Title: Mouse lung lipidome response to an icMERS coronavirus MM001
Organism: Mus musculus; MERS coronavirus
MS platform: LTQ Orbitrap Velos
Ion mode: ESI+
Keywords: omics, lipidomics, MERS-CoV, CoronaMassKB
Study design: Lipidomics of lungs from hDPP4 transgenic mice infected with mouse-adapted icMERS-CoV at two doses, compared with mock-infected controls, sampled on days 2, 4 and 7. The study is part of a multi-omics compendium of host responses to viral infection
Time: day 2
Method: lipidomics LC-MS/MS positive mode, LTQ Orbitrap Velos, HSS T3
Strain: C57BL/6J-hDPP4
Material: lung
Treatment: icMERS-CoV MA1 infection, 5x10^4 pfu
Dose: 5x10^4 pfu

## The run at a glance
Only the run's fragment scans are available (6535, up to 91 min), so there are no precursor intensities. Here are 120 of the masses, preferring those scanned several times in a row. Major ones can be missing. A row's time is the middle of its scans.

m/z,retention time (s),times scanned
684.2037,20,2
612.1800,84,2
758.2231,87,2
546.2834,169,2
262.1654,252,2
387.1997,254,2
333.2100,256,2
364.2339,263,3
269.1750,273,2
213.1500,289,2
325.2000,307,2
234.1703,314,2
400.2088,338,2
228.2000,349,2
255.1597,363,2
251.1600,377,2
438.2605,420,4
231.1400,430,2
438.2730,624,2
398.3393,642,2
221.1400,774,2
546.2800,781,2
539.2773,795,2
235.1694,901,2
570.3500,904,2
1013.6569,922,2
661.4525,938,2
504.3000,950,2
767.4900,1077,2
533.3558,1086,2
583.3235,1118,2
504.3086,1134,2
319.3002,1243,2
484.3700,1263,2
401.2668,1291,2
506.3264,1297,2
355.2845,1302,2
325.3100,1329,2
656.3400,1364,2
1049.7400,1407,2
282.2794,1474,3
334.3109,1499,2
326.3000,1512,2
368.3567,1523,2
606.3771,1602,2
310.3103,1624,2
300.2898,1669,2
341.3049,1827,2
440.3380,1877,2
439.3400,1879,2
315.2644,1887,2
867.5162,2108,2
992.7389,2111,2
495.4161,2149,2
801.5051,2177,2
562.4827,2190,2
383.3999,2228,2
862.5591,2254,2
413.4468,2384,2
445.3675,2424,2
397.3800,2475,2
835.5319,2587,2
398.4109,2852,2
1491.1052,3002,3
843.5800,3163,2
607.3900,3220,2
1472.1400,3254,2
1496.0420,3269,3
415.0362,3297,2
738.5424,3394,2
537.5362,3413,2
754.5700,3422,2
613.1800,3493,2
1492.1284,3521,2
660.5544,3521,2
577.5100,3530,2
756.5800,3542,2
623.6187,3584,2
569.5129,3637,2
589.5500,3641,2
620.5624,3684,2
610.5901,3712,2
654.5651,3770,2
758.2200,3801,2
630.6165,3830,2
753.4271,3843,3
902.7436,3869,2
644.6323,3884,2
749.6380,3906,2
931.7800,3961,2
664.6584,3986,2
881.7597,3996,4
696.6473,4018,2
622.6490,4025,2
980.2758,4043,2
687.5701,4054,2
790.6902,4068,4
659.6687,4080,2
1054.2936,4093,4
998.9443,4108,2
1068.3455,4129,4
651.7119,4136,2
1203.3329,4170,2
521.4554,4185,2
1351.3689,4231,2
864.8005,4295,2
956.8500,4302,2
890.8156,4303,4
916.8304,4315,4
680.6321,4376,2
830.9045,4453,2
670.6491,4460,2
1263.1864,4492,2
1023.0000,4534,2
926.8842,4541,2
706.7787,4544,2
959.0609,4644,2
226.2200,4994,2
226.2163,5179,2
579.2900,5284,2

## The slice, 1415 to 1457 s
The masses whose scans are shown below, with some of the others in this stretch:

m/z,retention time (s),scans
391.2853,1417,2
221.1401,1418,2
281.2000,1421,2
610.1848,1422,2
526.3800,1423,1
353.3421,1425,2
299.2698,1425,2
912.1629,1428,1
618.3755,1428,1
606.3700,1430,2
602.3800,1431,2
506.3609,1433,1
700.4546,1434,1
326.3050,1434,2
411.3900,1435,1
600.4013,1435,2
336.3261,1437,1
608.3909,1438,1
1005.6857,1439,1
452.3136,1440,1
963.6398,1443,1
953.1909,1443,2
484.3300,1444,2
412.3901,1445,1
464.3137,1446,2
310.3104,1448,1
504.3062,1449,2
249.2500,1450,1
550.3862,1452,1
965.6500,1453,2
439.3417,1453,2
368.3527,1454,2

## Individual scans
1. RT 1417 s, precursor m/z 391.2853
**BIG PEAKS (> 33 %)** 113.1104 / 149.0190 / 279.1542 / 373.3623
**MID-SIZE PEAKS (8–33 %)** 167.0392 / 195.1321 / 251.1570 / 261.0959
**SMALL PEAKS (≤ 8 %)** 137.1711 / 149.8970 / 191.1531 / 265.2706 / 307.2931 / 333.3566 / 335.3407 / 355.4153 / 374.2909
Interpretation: C24H39O4+; most likely C24H38O4 as [M+H]+. No structure assigned. Some main peaks are unassigned, so the spectrum may be mixed.

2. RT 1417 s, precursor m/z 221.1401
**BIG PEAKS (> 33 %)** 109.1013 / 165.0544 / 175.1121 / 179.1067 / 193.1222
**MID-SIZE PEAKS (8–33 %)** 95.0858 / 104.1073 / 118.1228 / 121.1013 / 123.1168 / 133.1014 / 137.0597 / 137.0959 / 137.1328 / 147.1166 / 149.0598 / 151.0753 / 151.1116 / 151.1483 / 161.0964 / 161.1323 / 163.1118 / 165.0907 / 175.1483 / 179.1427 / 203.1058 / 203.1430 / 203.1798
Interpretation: By mass alone: 151.1483 C11H19+, 147.1166 C11H15+, 118.1228 C6H16NO+, 104.1073 C5H14NO+. No confident formula. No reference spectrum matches.

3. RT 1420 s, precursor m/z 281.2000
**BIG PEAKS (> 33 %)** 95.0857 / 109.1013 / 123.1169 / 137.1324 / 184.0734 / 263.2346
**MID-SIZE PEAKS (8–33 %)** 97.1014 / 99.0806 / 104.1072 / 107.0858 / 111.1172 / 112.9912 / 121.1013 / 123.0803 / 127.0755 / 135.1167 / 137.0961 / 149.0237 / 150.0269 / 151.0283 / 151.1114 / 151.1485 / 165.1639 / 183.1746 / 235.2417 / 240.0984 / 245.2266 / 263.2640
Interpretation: By mass alone: 165.1639 C12H21+, 151.1485 C11H19+, 137.1324 C10H17+, 135.1167 C10H15+, 123.1169 C9H15+, 121.1013 C9H13+, 111.1172 C8H15+, 109.1013 C8H13+, 107.0858 C8H11+, 104.1072 C5H14NO+, 97.1014 C7H13+, 95.0857 C7H11+. Ranked ion formulas (unconfirmed): C19H25N2+ 0.18. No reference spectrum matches.

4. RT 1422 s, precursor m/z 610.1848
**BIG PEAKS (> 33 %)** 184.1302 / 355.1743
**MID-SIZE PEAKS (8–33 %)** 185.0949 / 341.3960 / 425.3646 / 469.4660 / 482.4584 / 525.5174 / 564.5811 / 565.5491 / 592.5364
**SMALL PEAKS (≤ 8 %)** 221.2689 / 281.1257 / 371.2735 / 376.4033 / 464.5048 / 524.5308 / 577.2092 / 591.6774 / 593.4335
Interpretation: Reads as siloxane background ion. This scan alone may not settle the call.

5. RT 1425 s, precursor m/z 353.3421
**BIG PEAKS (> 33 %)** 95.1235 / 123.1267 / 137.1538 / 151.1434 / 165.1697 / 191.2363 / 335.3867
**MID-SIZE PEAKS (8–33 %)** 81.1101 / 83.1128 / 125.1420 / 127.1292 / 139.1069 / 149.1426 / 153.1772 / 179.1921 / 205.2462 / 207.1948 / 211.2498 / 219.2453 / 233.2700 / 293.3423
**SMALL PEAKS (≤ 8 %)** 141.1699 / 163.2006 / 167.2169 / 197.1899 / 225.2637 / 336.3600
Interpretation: The ion is C23H45O2+. This scan alone may not settle the call. Some main peaks are unassigned, so the spectrum may be mixed.

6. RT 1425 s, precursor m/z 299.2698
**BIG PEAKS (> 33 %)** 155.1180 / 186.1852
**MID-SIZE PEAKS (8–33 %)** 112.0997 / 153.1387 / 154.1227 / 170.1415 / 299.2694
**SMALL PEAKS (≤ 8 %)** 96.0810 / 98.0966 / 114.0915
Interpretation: Ranked ion formulas (unconfirmed): C17H35N2O2+ 0.61. Top candidate: [M+H]+ of C17H34N2O2. Assuming C17H35N2O2+: fragments: 186.1852 C11H24NO+, 155.1180 C8H15N2O+, 154.1227 C9H16NO+, 153.1387 C9H17N2+, 114.0915 C6H12NO+, 96.0810 C6H10N+. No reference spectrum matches.

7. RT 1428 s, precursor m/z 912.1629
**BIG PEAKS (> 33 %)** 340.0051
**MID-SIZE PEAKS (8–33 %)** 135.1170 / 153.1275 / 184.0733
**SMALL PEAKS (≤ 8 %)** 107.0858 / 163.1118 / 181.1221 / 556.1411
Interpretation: Tentatively 3-Hydroxy-3-methylglutaryl-CoA, CC(O)(CC(=O)O)CC(=O)SCCNC(=O)CCNC(=O)C(O)C(C)(C)COP(=O)(O)OP(=O)(O)OCC1OC(n2cnc3c(N)ncnc32)C(O)C1OP(=O)(O)O or a related isomer (C27H44N7O20P3S, [M+H]+).
Candidates for C27H44N7O20P3S [M+H]+, with the chance of each: 3-Hydroxy-3-methylglutaryl-CoA, CC(O)(CC(=O)O)CC(=O)SCCNC(=O)CCNC(=O)C(O)C(C)(C)COP(=O)(O)OP(=O)(O)OCC1OC(n2cnc3c(N)ncnc32)C(O)C1OP(=O)(O)O, p=0.38; none of these, p=0.62
Assigned peaks: m/z 135.1170 C10H15+

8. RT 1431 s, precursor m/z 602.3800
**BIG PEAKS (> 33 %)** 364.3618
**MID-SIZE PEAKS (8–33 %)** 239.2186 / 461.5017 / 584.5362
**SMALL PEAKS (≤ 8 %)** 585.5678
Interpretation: Tentative composition C31H57NO8P+.

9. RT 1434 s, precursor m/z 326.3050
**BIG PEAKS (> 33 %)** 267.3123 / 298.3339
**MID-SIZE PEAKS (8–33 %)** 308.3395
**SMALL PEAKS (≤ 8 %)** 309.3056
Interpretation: Tentative composition C20H40NO2+. Some main peaks are unassigned, so the spectrum may be mixed.

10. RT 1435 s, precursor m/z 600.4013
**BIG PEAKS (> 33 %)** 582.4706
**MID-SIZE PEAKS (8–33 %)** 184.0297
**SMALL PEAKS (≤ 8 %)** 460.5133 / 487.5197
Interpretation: The ion is C32H59NO7P+. This scan alone may not settle the call. Some main peaks are unassigned, so the spectrum may be mixed.

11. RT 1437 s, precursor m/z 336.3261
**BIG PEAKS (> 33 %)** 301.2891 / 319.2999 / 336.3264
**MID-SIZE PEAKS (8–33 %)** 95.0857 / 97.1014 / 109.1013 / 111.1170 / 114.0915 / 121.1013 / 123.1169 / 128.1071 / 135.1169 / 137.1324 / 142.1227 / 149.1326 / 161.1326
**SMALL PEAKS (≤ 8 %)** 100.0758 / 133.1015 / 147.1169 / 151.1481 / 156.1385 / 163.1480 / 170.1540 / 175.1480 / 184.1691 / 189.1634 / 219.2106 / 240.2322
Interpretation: The ion is C22H42NO+.
Assigned peaks: m/z 95.0857 C7H11+; m/z 97.1014 C7H13+; m/z 100.0758 C5H10NO+; m/z 109.1013 C8H13+; m/z 111.1170 C8H15+; m/z 114.0915 C6H12NO+; m/z 121.1013 C9H13+; m/z 123.1169 C9H15+; m/z 128.1071 C7H14NO+; m/z 133.1015 C10H13+; m/z 135.1169 C10H15+; m/z 137.1324 C10H17+; m/z 142.1227 C8H16NO+; m/z 147.1169 C11H15+; m/z 149.1326 C11H17+; m/z 151.1481 C11H19+; m/z 156.1385 C9H18NO+; m/z 161.1326 C12H17+; m/z 163.1480 C12H19+; m/z 170.1540 C10H20NO+; m/z 175.1480 C13H19+; m/z 184.1691 C11H22NO+; m/z 219.2106 C16H27+; m/z 240.2322 C15H30NO+ (C7H12 lost); m/z 301.2891 C22H37+ (H2O + NH3 lost); m/z 319.2999 C22H39O+ (NH3 lost); m/z 336.3264 C22H42NO+ (precursor)

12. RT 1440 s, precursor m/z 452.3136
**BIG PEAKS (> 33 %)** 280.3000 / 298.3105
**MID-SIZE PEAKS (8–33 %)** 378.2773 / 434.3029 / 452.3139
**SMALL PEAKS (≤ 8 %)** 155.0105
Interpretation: Tentatively the lipid LPE O-17:1 (C22H46NO6P, [M+H]+).
Assigned peaks: m/z 280.3000 C19H38N+; m/z 298.3105 C19H40NO+; m/z 378.2773 C19H41NO4P+ (C3H6O2 lost); m/z 434.3029 C22H45NO5P+ (H2O lost); m/z 452.3139 C22H47NO6P+ (precursor)

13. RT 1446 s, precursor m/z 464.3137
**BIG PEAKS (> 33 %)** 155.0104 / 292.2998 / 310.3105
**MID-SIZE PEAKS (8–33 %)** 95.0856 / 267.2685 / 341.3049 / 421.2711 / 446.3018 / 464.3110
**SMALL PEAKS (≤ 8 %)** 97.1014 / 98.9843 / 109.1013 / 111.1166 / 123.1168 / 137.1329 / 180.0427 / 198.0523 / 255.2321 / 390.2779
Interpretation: C23H47NO6P+; most likely C23H46NO6P as [M+H]+. No structure assigned.
Assigned peaks: m/z 95.0856 C7H11+; m/z 97.1014 C7H13+; m/z 98.9843 H4O4P+; m/z 109.1013 C8H13+; m/z 123.1168 C9H15+; m/z 155.0104 C3H8O5P+; m/z 255.2321 C16H31O2+; m/z 267.2685 C18H35O+; m/z 292.2998 C20H38N+; m/z 310.3105 C20H40NO+; m/z 341.3049 C21H41O3+; m/z 390.2779 C20H41NO4P+ (C3H6O2 lost); m/z 421.2711 C21H42O6P+ (C2H5N lost); m/z 446.3018 C23H45NO5P+ (H2O lost); m/z 464.3110 C23H47NO6P+ (precursor)

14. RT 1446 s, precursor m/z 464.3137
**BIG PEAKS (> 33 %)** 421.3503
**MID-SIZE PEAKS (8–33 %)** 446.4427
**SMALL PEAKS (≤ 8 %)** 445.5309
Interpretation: The ion is C23H47NO6P+. This scan alone may not settle the call. Some main peaks are unassigned, so the spectrum may be mixed.

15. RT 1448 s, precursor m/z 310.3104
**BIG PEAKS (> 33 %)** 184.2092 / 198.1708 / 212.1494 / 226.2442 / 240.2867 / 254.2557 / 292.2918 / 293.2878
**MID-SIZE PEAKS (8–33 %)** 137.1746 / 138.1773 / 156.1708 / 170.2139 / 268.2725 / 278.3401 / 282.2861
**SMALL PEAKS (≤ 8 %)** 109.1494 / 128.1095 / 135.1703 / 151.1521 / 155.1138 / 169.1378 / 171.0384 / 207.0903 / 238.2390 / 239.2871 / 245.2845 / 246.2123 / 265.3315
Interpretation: Tentative composition C20H40NO+. This scan alone may not settle the call.

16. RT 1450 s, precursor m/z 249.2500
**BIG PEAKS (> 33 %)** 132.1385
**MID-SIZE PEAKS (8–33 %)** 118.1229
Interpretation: No confident formula. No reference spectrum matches.

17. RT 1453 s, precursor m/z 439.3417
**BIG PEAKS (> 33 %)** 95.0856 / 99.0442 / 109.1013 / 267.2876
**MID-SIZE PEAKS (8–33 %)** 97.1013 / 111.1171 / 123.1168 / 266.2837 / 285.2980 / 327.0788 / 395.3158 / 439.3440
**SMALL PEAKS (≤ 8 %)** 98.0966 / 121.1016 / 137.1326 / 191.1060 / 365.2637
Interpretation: By mass alone: 137.1326 C10H17+, 123.1168 C9H15+, 111.1171 C8H15+, 109.1013 C8H13+, 98.0966 C6H12N+, 97.1013 C7H13+, 95.0856 C7H11+. No confident formula. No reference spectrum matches.

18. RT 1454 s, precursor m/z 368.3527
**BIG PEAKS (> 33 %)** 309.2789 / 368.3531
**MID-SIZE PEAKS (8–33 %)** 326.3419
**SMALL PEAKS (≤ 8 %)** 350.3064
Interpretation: Tentative composition C23H46NO2+.
Assigned peaks: m/z 309.2789 C20H37O2+ (C3H9N lost); m/z 326.3419 C21H44NO+ (C2H2O lost); m/z 368.3531 C23H46NO2+ (precursor)

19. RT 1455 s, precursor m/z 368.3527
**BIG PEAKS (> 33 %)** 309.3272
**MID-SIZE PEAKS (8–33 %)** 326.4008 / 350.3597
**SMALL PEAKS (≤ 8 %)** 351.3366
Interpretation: Tentative composition C23H46NO2+. This scan alone may not settle the call. Some main peaks are unassigned, so the spectrum may be mixed.

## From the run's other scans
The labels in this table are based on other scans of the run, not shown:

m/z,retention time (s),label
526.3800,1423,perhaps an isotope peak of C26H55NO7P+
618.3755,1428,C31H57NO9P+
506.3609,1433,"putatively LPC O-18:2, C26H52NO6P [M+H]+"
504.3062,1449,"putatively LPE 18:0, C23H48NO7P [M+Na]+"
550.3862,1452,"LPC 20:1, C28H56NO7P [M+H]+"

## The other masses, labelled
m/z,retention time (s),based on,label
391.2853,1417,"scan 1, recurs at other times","probably C24H38O4 [M+H]+ (the spectrum may be mixed) (perhaps background, or a peak's tail)"
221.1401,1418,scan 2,not assigned
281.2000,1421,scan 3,not assigned
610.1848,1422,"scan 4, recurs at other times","probably a siloxane background ion (perhaps background, or a peak's tail)"
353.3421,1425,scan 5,probably C23H45O2+ (the spectrum may be mixed)
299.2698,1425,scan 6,not assigned
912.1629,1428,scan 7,"tentatively 3-Hydroxy-3-methylglutaryl-CoA or an isomer, C27H44N7O20P3S [M+H]+"
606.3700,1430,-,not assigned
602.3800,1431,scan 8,tentatively C31H57NO8P+
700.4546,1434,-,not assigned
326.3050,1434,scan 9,tentatively C20H40NO2+ (the spectrum may be mixed)
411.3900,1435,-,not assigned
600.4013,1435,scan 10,probably C32H59NO7P+ (the spectrum may be mixed)
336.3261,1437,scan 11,C22H42NO+
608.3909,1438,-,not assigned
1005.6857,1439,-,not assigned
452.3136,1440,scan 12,"tentatively LPE O-17:1, C22H46NO6P [M+H]+"
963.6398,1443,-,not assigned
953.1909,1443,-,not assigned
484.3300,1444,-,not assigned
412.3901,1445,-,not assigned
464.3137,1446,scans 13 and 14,probably C23H46NO6P [M+H]+
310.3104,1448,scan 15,tentatively C20H40NO+
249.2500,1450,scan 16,not assigned
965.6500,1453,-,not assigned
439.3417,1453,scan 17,not assigned
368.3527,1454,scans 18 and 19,tentatively C23H46NO2+